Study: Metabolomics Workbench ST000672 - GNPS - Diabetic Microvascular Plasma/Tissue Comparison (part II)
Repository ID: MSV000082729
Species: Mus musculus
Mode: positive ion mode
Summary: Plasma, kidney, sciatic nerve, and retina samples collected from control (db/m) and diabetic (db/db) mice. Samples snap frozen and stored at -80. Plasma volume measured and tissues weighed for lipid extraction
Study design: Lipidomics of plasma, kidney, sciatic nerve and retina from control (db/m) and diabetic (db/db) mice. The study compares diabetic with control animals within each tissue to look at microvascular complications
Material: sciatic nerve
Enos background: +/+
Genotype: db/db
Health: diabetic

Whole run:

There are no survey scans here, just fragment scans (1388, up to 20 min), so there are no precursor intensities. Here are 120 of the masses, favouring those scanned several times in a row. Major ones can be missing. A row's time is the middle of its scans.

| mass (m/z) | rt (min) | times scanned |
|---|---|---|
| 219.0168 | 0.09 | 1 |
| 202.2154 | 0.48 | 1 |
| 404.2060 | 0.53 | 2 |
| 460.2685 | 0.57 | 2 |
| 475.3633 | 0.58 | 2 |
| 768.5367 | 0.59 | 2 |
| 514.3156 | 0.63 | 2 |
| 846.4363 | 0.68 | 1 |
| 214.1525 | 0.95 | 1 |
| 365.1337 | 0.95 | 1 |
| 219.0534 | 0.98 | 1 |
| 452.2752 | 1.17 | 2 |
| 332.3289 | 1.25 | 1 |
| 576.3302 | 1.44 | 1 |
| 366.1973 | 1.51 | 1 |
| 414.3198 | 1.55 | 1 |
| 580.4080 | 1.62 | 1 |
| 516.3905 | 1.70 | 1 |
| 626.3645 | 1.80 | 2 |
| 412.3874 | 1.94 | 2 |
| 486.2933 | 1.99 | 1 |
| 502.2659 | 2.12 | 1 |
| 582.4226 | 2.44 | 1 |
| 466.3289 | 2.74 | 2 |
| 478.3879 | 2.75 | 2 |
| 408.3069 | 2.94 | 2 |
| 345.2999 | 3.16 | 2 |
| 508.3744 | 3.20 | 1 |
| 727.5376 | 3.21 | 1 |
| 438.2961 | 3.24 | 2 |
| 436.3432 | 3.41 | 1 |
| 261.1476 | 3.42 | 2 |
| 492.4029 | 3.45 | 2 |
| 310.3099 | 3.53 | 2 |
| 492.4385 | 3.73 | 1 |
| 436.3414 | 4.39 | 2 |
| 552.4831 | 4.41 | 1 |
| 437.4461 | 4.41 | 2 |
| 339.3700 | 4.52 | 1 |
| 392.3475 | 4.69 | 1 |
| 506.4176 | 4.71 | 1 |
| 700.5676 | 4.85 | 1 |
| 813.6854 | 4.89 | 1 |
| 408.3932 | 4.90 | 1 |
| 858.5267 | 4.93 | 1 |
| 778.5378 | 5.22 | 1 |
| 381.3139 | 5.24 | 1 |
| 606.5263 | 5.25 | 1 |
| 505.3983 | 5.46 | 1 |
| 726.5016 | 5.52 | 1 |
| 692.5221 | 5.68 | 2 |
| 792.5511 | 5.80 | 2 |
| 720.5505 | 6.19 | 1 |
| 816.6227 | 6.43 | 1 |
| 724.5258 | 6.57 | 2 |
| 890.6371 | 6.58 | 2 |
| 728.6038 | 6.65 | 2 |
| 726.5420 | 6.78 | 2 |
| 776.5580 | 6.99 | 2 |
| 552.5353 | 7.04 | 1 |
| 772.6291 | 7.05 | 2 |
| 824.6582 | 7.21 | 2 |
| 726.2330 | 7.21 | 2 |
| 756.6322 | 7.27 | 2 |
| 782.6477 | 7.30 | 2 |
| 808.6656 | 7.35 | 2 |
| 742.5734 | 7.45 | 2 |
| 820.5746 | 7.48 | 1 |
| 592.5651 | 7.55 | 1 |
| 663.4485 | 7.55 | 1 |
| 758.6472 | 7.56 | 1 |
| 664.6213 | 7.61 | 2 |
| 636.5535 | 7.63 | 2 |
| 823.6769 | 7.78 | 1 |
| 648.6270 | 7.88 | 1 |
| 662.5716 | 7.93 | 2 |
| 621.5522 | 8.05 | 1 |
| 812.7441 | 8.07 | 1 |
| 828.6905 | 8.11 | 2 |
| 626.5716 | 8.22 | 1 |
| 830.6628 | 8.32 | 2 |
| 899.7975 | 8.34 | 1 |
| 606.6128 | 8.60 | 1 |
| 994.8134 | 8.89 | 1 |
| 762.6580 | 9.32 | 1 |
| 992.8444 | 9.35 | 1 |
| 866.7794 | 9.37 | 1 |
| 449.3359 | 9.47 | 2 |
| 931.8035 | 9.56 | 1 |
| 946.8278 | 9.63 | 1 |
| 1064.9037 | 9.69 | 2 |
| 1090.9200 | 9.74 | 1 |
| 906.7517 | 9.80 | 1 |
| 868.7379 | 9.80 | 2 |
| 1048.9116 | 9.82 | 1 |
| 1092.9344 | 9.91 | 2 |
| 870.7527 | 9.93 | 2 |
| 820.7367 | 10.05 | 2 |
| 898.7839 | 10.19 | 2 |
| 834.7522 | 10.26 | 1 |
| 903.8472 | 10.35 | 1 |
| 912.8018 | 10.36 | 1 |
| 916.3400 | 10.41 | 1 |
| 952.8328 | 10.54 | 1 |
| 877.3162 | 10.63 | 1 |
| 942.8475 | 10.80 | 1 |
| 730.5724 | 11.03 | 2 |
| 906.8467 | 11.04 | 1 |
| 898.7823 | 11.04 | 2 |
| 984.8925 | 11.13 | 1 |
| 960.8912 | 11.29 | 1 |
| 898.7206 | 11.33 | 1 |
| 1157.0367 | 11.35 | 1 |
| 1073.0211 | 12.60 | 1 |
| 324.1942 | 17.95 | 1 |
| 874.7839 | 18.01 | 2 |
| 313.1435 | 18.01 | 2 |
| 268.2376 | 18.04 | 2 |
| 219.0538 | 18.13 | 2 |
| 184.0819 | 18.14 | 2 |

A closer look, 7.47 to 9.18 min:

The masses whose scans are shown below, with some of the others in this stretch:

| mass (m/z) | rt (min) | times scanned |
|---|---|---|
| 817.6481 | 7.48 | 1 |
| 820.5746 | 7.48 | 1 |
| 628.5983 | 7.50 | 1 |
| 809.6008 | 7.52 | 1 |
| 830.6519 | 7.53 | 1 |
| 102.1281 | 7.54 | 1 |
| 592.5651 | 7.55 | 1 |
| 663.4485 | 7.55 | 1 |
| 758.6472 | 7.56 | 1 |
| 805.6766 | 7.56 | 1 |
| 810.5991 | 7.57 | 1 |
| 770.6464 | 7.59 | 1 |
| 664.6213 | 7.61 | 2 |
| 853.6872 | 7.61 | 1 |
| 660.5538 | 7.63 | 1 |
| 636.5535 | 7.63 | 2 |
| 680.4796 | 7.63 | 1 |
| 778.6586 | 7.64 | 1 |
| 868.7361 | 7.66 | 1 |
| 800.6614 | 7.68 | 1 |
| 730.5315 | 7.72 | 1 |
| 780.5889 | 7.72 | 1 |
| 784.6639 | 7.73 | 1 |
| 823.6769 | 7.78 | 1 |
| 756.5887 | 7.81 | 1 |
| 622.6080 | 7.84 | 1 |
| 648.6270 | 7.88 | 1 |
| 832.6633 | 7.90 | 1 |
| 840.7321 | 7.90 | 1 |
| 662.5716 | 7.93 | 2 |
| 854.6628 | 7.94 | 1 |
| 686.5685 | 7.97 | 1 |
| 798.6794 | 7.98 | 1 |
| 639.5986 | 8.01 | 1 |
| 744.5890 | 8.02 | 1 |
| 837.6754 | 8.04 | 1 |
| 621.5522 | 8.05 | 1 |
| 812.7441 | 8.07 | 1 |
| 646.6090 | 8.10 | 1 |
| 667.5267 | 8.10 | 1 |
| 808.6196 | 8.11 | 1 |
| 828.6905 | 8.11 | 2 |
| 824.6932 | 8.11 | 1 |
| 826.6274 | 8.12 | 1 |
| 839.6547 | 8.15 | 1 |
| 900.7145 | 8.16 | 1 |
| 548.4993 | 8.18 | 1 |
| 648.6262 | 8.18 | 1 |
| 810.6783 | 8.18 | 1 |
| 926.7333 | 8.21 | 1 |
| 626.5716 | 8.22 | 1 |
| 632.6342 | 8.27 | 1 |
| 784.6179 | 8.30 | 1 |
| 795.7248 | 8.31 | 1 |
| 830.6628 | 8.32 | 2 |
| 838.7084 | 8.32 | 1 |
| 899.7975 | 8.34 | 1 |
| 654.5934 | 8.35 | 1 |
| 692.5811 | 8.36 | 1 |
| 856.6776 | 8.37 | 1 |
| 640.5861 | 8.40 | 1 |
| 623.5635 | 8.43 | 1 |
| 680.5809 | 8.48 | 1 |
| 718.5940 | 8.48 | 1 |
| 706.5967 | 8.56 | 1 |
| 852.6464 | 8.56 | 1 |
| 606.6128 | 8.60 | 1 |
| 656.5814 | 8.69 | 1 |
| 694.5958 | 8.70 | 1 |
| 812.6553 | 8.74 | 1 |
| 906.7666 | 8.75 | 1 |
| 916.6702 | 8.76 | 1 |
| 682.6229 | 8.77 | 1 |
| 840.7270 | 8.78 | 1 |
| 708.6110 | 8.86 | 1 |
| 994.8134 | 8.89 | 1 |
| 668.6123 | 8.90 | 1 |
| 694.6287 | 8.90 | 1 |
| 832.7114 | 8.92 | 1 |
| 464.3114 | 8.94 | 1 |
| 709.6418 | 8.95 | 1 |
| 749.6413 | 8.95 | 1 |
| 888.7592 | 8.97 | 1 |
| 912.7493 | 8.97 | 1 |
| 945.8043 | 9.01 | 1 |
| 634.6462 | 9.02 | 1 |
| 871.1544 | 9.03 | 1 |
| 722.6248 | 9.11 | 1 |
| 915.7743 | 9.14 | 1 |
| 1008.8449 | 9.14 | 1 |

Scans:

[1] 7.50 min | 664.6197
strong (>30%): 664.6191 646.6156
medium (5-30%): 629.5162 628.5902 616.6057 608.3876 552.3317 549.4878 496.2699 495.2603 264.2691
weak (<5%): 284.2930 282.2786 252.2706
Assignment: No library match. Candidate ion formulas, none certain: C42H82NO4+, score 0.25.

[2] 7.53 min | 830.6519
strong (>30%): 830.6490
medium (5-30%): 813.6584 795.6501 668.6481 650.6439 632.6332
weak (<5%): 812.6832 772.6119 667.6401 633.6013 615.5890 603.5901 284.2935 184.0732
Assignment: Likely the lipid HexCer 42:3;O2 (C48H89NO8, [M+Na]+). Another ion of the same compound would help confirm this.
Fragment ions: 284.2935 C18H38NO+; 615.5890 C45H75+; 633.6013 C45H77O+; 650.6439 C42H84NO3+; 830.6490 C48H89NNaO8+ (precursor)

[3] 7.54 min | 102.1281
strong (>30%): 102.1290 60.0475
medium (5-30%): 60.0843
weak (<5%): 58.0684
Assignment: Tentative composition C6H16N+.

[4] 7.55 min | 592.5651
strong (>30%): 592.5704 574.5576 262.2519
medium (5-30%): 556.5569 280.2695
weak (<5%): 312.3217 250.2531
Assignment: A weak lead: Cer 38:2;O2, C38H73NO3, [M+H]+.
Fragment ions: 262.2519 C18H32N+; 574.5576 C38H72NO2+ loss of H2O; 592.5704 C38H74NO3+ (precursor)

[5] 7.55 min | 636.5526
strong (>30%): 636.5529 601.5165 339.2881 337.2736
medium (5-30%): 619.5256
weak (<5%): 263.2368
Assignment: [M+NH4]+ of DG 18:1_18:2, C39H70O5 (rule-based lipid annotation).
Fragment ions: 337.2736 C21H37O3+; 339.2881 C21H39O3+; 601.5165 C39H69O4+ loss of H2O + NH3; 636.5529 C39H74NO5+ (precursor)

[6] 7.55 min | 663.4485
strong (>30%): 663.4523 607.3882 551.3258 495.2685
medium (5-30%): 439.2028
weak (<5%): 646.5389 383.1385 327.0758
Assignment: [M+H]+ of Tris(2,4-di-tert-butylphenyl)phosphate (C42H63O4P); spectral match. P(=O)(Oc1ccc(C(C)(C)C)cc1C(C)(C)C)(Oc1ccc(C(C)(C)C)cc1C(C)(C)C)Oc1ccc(C(C)(C)C)cc1C(C)(C)C. (Organic phosphoric acids and derivatives).
Fragment ions: 439.2028 C26H32O4P+; 495.2685 C30H40O4P+; 551.3258 C34H48O4P+; 607.3882 C38H56O4P+ loss of C4H8; 663.4523 C42H64O4P+ (precursor)

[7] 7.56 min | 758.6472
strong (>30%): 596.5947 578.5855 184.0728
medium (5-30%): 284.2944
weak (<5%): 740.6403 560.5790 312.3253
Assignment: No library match. Formula: undetermined. Losses from the precursor: C6H10O5 to 596.5947, C6H12O6 to 578.5855.

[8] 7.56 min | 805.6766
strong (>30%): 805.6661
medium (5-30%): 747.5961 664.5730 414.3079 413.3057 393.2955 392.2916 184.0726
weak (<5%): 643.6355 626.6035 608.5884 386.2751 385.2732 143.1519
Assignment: Tentative composition C45H94N2O7P+. A better scan would help confirm this.
Fragment ions: 184.0726 C5H15NO4P+; 392.2916 C20H43NO4P+; 413.3057 C27H41O3+

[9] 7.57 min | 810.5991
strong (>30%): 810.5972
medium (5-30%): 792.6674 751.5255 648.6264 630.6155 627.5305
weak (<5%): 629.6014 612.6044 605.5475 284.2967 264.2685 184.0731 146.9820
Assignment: A weak lead: PC 36:1, C44H86NO8P, [M+Na]+. Another ion of the same compound would help confirm this.
Fragment ions: 146.9820 C2H5NaO4P+; 264.2685 C18H34N+; 612.6044 C40H79NNaO+; 629.6014 C39H82O3P+; 751.5255 C41H77NaO8P+ loss of C3H9N; 810.5972 C44H86NNaO8P+ (precursor)

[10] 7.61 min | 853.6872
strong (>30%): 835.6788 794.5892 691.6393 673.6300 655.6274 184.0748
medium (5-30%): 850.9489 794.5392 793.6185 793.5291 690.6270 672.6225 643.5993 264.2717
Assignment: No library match. Formula: undetermined. Losses from the precursor: H2O to 835.6788, C6H10O5 to 691.6393.

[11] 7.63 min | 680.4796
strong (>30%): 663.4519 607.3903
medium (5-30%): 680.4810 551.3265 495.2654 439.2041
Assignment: Comes out with scan 6, and together they fit one molecule, C42H63O4P, as [M+H]+ there and [M+NH4]+ here. Likely Tris(2,4-di-tert-butylphenyl)phosphate, CC(C)(C)c1ccc(OP(=O)(Oc2ccc(C(C)(C)C)cc2C(C)(C)C)Oc2ccc(C(C)(C)C)cc2C(C)(C)C)c(C(C)(C)C)c1 or a close isomer (C42H63O4P, [M+NH4]+). Class: Organic phosphoric acids and derivatives.
Fragment ions: 439.2041 C26H32O4P+; 495.2654 C30H40O4P+; 551.3265 C34H48O4P+; 607.3903 C38H56O4P+ loss of C4H11N; 663.4519 C42H64O4P+ loss of NH3; 680.4810 C42H67NO4P+ (precursor)
Ranked candidates for C42H63O4P [M+NH4]+: 36% Tris(2,4-di-tert-butylphenyl)phosphate, CC(C)(C)c1ccc(OP(=O)(Oc2ccc(C(C)(C)C)cc2C(C)(C)C)Oc2ccc(C(C)(C)C)cc2C(C)(C)C)c(C(C)(C)C)c1; 4% tris(3,5-ditert-butylphenyl) phosphate, CC(C)(C)c1cc(OP(=O)(Oc2cc(C(C)(C)C)cc(C(C)(C)C)c2)Oc2cc(C(C)(C)C)cc(C(C)(C)C)c2)cc(C(C)(C)C)c1; 60% none of these

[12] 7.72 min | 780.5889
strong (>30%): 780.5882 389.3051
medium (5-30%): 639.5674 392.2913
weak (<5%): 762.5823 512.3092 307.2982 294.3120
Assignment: A weak lead: PE O-40:5, C45H82NO7P, [M+H]+.
Fragment ions: 389.3051 C25H41O3+; 392.2913 C20H43NO4P+; 762.5823 C45H81NO6P+ loss of H2O; 780.5882 C45H83NO7P+ (precursor)

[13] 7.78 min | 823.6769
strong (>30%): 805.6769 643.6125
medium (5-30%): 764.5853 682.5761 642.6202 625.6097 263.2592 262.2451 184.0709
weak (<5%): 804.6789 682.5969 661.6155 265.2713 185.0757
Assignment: Composition C48H91N2O8+; not identified further. Another ion of the same compound would help confirm this.

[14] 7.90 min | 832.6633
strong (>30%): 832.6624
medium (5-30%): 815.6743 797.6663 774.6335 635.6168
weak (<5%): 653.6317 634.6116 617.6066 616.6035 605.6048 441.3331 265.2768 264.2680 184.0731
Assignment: Tentative composition C48H91NNaO8+.

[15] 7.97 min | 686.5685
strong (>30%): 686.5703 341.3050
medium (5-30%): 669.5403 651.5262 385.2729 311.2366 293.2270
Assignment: Tentative composition C43H76NO5+.
Fragment ions: 293.2270 C22H29+; 311.2366 C22H31O+; 341.3050 C21H41O3+; 385.2729 C25H37O3+; 686.5703 C43H76NO5+ (precursor)

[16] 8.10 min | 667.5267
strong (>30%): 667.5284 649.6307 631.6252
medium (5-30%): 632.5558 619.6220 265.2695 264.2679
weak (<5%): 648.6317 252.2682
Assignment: Composition C41H72NaO5+; not identified further. Another ion of the same compound would help confirm this. Some main peaks are unassigned, so the spectrum may be mixed.

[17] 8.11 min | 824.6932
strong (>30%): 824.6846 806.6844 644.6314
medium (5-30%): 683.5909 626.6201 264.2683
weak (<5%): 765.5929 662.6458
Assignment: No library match. Formula: undetermined. Losses from the precursor: H2O to 806.6844, C6H12O6 to 644.6314.

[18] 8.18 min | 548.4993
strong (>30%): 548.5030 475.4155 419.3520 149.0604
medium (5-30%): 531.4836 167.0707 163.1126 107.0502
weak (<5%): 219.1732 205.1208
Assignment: Likely Irganox 1076, CCCCCCCCCCCCCCCCCCOC(=O)CCc1cc(C(C)(C)C)c(O)c(C(C)(C)C)c1 or a close isomer (C35H62O3, [M+NH4]+). Class: Fatty Acyls.
Fragment ions: 107.0502 C7H7O+; 149.0604 C9H9O2+; 163.1126 C11H15O+; 167.0707 C9H11O3+; 419.3520 C27H47O3+; 475.4155 C31H55O3+ loss of C4H11N; 548.5030 C35H66NO3+ (precursor)
Ranked candidates for C35H62O3 [M+NH4]+: 39% Irganox 1076, CCCCCCCCCCCCCCCCCCOC(=O)CCc1cc(C(C)(C)C)c(O)c(C(C)(C)C)c1; 3% octadecyl 3-(2,3-ditert-butyl-4-hydroxyphenyl)propanoate, CCCCCCCCCCCCCCCCCCOC(=O)CCc1ccc(O)c(C(C)(C)C)c1C(C)(C)C; 58% none of these

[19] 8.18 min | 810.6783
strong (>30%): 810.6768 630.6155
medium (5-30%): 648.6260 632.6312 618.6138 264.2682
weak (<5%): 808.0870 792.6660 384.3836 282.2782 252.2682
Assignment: The fragments point to hexosylceramide: HexCer 18:1;O2/24:1, C48H91NO8, [M+H]+. Double-bond positions are not determined.
Fragment ions: 252.2682 C17H34N+; 264.2682 C18H34N+; 282.2782 C18H36NO+; 384.3836 C24H50NO2+; 618.6138 C45H78+•; 630.6155 C42H80NO2+; 632.6312 C42H82NO2+; 648.6260 C42H82NO3+; 810.6768 C48H92NO8+ (precursor)

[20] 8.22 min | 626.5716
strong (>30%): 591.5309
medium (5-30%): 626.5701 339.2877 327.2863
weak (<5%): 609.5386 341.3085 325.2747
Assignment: Tentative composition C38H76NO5+. The call may need more than this one scan.

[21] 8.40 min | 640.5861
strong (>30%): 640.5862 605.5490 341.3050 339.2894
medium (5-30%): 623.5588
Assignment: Lipid: DG 18:0_18:1 (C39H74O5, [M+NH4]+).
Fragment ions: 339.2894 C21H39O3+; 341.3050 C21H41O3+; 605.5490 C39H73O4+ loss of H2O + NH3; 623.5588 C39H75O5+ loss of NH3; 640.5862 C39H78NO5+ (precursor)

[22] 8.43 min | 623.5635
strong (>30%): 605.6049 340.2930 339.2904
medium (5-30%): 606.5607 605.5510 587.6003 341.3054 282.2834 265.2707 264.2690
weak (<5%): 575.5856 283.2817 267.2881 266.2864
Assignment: Appears at about the same time as scan 21, and together they fit one molecule, C39H74O5, as [M+NH4]+ there and [M+H]+ here. That would make the ion C39H75O5+.

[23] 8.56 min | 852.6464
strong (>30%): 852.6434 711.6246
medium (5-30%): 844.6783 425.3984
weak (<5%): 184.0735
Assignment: Level 3: PE 44:4 | C49H90NO8P | [M+H]+.
Fragment ions: 425.3984 C27H53O3+; 852.6434 C49H91NO8P+ (precursor)

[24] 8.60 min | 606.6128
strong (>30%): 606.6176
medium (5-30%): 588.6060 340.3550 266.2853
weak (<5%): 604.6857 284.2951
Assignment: Composition C40H80NO2+; not identified further. Class: Sphingolipids.
Fragment ions: 266.2853 C18H36N+; 284.2951 C18H38NO+; 588.6060 C40H78NO+ loss of H2O; 606.6176 C40H80NO2+ (precursor)
Ranked candidates for C40H79NO2 [M+H]+: 43% N-[(E,2S,3R)-3-hydroxyoctadec-4-en-2-yl]docosanamide, CCCCCCCCCCCCCC=CC(O)C(C)NC(=O)CCCCCCCCCCCCCCCCCCCCC; 3% CCCCCCCCCCCCCC=CC(O)CCNC(=O)CCCCCCCCCCCCCCCCCCCCC (in silico); 3% CCCCCCCCCCCCCC=CCC(CO)NC(=O)CCCCCCCCCCCCCCCCCCCCC (in silico); 51% none of these

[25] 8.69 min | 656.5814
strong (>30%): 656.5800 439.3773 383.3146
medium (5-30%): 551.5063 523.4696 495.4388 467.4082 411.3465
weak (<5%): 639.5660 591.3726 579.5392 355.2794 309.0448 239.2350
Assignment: Composition C39H78NO6+; not identified further. Class: Glycerolipids.
Fragment ions: 383.3146 C23H43O4+; 411.3465 C25H47O4+; 439.3773 C27H51O4+; 467.4082 C29H55O4+; 495.4388 C31H59O4+; 523.4696 C33H63O4+; 656.5800 C39H78NO6+ (precursor)

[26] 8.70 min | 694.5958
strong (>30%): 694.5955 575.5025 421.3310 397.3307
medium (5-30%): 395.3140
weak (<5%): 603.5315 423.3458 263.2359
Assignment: C42H80NO6+; most likely C42H76O6 as [M+NH4]+. No structure assigned. Class: Glycerolipids.
Fragment ions: 263.2359 C18H31O+; 395.3140 C24H43O4+; 397.3307 C24H45O4+; 421.3310 C26H45O4+; 423.3458 C26H47O4+; 575.5025 C37H67O4+; 694.5955 C42H80NO6+ (precursor)

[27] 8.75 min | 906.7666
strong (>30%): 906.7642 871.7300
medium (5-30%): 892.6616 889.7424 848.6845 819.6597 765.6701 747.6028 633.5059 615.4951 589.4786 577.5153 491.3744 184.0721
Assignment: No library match. Formula: undetermined. Losses from the precursor: NH3 to 889.7424, H2O + NH3 to 871.7300.

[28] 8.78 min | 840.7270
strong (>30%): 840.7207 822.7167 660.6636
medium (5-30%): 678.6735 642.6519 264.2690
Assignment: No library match. Formula: undetermined. Losses from the precursor: H2O to 822.7167, C6H12O6 to 660.6636.

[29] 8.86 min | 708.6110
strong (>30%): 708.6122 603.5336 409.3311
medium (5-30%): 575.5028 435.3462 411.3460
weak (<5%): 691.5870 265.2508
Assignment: C43H82NO6+; most likely C43H78O6 as [M+NH4]+. No structure assigned. Class: Glycerolipids.
Fragment ions: 409.3311 C25H45O4+; 411.3460 C25H47O4+; 435.3462 C27H47O4+; 575.5028 C37H67O4+; 603.5336 C39H71O4+; 708.6122 C43H82NO6+ (precursor)

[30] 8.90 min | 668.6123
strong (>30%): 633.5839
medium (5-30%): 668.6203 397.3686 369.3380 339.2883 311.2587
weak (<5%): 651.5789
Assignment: C41H82NO5+; most likely C41H78O5 as [M+NH4]+. No structure assigned.
Fragment ions: 311.2587 C19H35O3+; 339.2883 C21H39O3+; 369.3380 C23H45O3+; 397.3686 C25H49O3+; 633.5839 C41H77O4+ loss of H2O + NH3; 668.6203 C41H82NO5+ (precursor)

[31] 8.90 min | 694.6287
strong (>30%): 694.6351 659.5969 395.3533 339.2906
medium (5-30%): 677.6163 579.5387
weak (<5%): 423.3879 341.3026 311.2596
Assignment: C43H84NO5+; most likely C43H80O5 as [M+NH4]+. No structure assigned. Class: Glycerolipids.
Fragment ions: 339.2906 C21H39O3+; 395.3533 C25H47O3+; 659.5969 C43H79O4+ loss of H2O + NH3; 694.6351 C43H84NO5+ (precursor)

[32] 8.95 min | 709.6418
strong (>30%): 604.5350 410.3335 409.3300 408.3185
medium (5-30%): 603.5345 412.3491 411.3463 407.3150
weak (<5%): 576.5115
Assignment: Tentative composition C43H85N2O5+. Another ion of the same compound would help confirm this.

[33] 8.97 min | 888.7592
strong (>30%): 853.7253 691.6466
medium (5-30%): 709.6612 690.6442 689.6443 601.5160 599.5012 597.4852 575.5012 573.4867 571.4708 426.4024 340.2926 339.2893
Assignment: Composition C55H102NO7+; not identified further. Class: Glycerolipids.
Fragment ions: 339.2893 C21H39O3+; 571.4708 C37H63O4+; 573.4867 C37H65O4+; 575.5012 C37H67O4+; 599.5012 C39H67O4+; 601.5160 C39H69O4+; 689.6443 C45H85O4+; 690.6442 C44H84NO4+; 709.6612 C52H85+; 853.7253 C55H97O6+ loss of H2O + NH3

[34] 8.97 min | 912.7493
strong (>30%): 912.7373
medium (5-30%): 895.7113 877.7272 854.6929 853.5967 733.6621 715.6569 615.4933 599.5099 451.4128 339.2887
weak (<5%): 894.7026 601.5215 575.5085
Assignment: Level 4: C53H102NO10+.
Fragment ions: 339.2887 C21H39O3+; 451.4128 C29H55O3+; 715.6569 C47H87O4+; 733.6621 C46H87NO5+•

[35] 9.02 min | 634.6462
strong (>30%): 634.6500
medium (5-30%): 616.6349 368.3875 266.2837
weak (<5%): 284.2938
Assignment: Composition C42H84NO2+; not identified further.
Fragment ions: 266.2837 C18H36N+; 284.2938 C18H38NO+; 368.3875 C24H50NO+; 634.6500 C42H84NO2+ (precursor)

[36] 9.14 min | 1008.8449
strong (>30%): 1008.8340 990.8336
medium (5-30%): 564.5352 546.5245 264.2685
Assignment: C60H114NO10+; most likely C60H113NO10 as [M+H]+. No structure assigned.
Fragment ions: 264.2685 C18H34N+; 564.5352 C36H70NO3+; 990.8336 C60H112NO9+ loss of H2O; 1008.8340 C60H114NO10+ (precursor)
Ranked candidates for C60H113NO10 [M+H]+: 50% CCCCCCC=CCCCCCCCCCC(=O)OC1C(OCC(NC(=O)C(O)CCCCCCCCCCCCCCCC)C(O)C=CCCCCCCCCCCCCC)OC(CO)C(O)C1O; 50% none of these

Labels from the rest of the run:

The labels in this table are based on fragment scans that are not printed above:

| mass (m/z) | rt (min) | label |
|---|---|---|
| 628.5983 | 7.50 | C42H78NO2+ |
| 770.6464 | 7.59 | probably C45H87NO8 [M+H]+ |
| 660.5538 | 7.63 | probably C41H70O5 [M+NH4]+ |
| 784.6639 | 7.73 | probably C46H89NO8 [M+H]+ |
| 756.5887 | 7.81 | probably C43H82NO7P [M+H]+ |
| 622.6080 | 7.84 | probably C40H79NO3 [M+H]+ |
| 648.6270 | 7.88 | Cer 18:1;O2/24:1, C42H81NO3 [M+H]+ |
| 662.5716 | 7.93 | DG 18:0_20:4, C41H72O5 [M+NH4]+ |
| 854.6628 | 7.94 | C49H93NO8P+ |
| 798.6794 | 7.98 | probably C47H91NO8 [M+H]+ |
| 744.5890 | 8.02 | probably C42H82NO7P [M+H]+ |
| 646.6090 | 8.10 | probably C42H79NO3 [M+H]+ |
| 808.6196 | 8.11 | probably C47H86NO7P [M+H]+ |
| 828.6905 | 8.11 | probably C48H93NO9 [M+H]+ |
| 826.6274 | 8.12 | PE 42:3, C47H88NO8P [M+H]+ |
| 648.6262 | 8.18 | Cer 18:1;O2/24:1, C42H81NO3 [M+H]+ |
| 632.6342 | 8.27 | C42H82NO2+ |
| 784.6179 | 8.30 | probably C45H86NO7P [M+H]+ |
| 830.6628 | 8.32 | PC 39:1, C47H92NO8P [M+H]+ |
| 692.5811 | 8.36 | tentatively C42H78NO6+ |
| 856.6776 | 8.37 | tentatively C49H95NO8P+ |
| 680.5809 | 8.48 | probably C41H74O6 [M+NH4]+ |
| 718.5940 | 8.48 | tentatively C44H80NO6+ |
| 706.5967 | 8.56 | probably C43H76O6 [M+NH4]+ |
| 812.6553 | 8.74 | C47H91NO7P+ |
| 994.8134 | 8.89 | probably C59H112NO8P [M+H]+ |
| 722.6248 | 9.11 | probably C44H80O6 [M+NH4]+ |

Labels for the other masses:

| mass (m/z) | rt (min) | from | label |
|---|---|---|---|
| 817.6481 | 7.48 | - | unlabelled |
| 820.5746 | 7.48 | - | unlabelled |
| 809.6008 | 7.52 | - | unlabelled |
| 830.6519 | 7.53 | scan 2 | likely HexCer 42:3;O2, C48H89NO8 [M+Na]+ |
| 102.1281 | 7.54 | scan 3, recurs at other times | tentatively C6H16N+ (perhaps background, or a peak's tail) |
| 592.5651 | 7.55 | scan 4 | tentatively Cer 38:2;O2, C38H73NO3 [M+H]+ |
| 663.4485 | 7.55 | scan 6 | putatively Tris(2,4-di-tert-butylphenyl)phosphate, C42H63O4P [M+H]+, usually a lab contaminant |
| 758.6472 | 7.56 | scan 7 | unlabelled |
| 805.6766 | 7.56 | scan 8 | tentatively C45H94N2O7P+ |
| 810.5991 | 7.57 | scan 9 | tentatively PC 36:1, C44H86NO8P [M+Na]+ |
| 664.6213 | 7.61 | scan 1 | unlabelled |
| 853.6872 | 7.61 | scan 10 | unlabelled |
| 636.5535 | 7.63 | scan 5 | DG 18:1_18:2, C39H70O5 [M+NH4]+ |
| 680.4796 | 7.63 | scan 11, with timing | probably [M+NH4]+ of the molecule that gives 663.4485 (putatively Tris(2,4-di-tert-butylphenyl)phosphate), usually a lab contaminant |
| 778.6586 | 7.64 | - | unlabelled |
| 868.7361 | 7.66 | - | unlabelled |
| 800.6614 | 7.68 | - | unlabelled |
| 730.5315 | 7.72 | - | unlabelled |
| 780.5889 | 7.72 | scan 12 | tentatively PE O-40:5, C45H82NO7P [M+H]+ |
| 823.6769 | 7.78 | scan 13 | probably C48H91N2O8+ |
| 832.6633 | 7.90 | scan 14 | tentatively C48H91NNaO8+ |
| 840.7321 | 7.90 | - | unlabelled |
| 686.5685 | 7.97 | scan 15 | tentatively C43H76NO5+ |
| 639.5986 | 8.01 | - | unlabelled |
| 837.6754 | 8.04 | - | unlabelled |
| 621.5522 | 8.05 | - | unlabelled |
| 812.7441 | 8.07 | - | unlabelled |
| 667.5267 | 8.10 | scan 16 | probably C41H72NaO5+ (the spectrum may be mixed) |
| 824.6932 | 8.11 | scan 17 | unlabelled |
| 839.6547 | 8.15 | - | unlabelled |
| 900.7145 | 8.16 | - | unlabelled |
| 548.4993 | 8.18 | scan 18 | likely Irganox 1076 or an isomer, C35H62O3 [M+NH4]+, usually a lab contaminant |
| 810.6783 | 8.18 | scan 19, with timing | HexCer 18:1;O2/24:1, C48H91NO8 [M+H]+, though it may just be [M+H-H2O]+ of the molecule that gives 828.6905 (C48H93NO9) |
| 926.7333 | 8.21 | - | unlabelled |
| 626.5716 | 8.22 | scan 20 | tentatively C38H76NO5+ |
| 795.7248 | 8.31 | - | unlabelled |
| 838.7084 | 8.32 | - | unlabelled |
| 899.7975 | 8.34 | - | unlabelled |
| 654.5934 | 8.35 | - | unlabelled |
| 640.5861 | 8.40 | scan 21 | DG 18:0_18:1, C39H74O5 [M+NH4]+ |
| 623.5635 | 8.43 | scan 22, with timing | probably [M+H]+ of the molecule that gives 640.5861 (DG 18:0_18:1) |
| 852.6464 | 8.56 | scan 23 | PE 44:4, C49H90NO8P [M+H]+ |
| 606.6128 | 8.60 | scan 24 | C40H80NO2+ |
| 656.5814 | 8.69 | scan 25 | C39H78NO6+ |
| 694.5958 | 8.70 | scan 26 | probably C42H76O6 [M+NH4]+ |
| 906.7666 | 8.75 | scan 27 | unlabelled |
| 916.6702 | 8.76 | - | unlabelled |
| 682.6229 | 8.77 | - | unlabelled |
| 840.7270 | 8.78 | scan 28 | unlabelled |
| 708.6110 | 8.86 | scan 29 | probably C43H78O6 [M+NH4]+ |
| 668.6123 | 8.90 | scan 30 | probably C41H78O5 [M+NH4]+ |
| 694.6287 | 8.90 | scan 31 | probably C43H80O5 [M+NH4]+ |
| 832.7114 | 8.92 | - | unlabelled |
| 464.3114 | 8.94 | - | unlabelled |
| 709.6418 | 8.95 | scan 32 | tentatively C43H85N2O5+ |
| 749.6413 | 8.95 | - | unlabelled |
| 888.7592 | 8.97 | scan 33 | C55H102NO7+ |
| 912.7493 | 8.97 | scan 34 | C53H102NO10+ |
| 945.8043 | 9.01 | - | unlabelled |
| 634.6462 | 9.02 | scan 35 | C42H84NO2+ |
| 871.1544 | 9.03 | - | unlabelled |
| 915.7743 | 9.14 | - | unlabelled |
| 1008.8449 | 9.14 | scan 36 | probably C60H113NO10 [M+H]+ |

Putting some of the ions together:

- At 7.55 min, 2 masses probably come from one molecule, putatively Tris(2,4-di-tert-butylphenyl)phosphate (C42H63O4P), usually a lab contaminant: 663.4485 [M+H]+ and 680.4796 [M+NH4]+.
- At 8.40 min, 2 masses probably come from one molecule, DG 18:0_18:1 (C39H74O5): 640.5861 [M+NH4]+ and 623.5635 [M+H]+.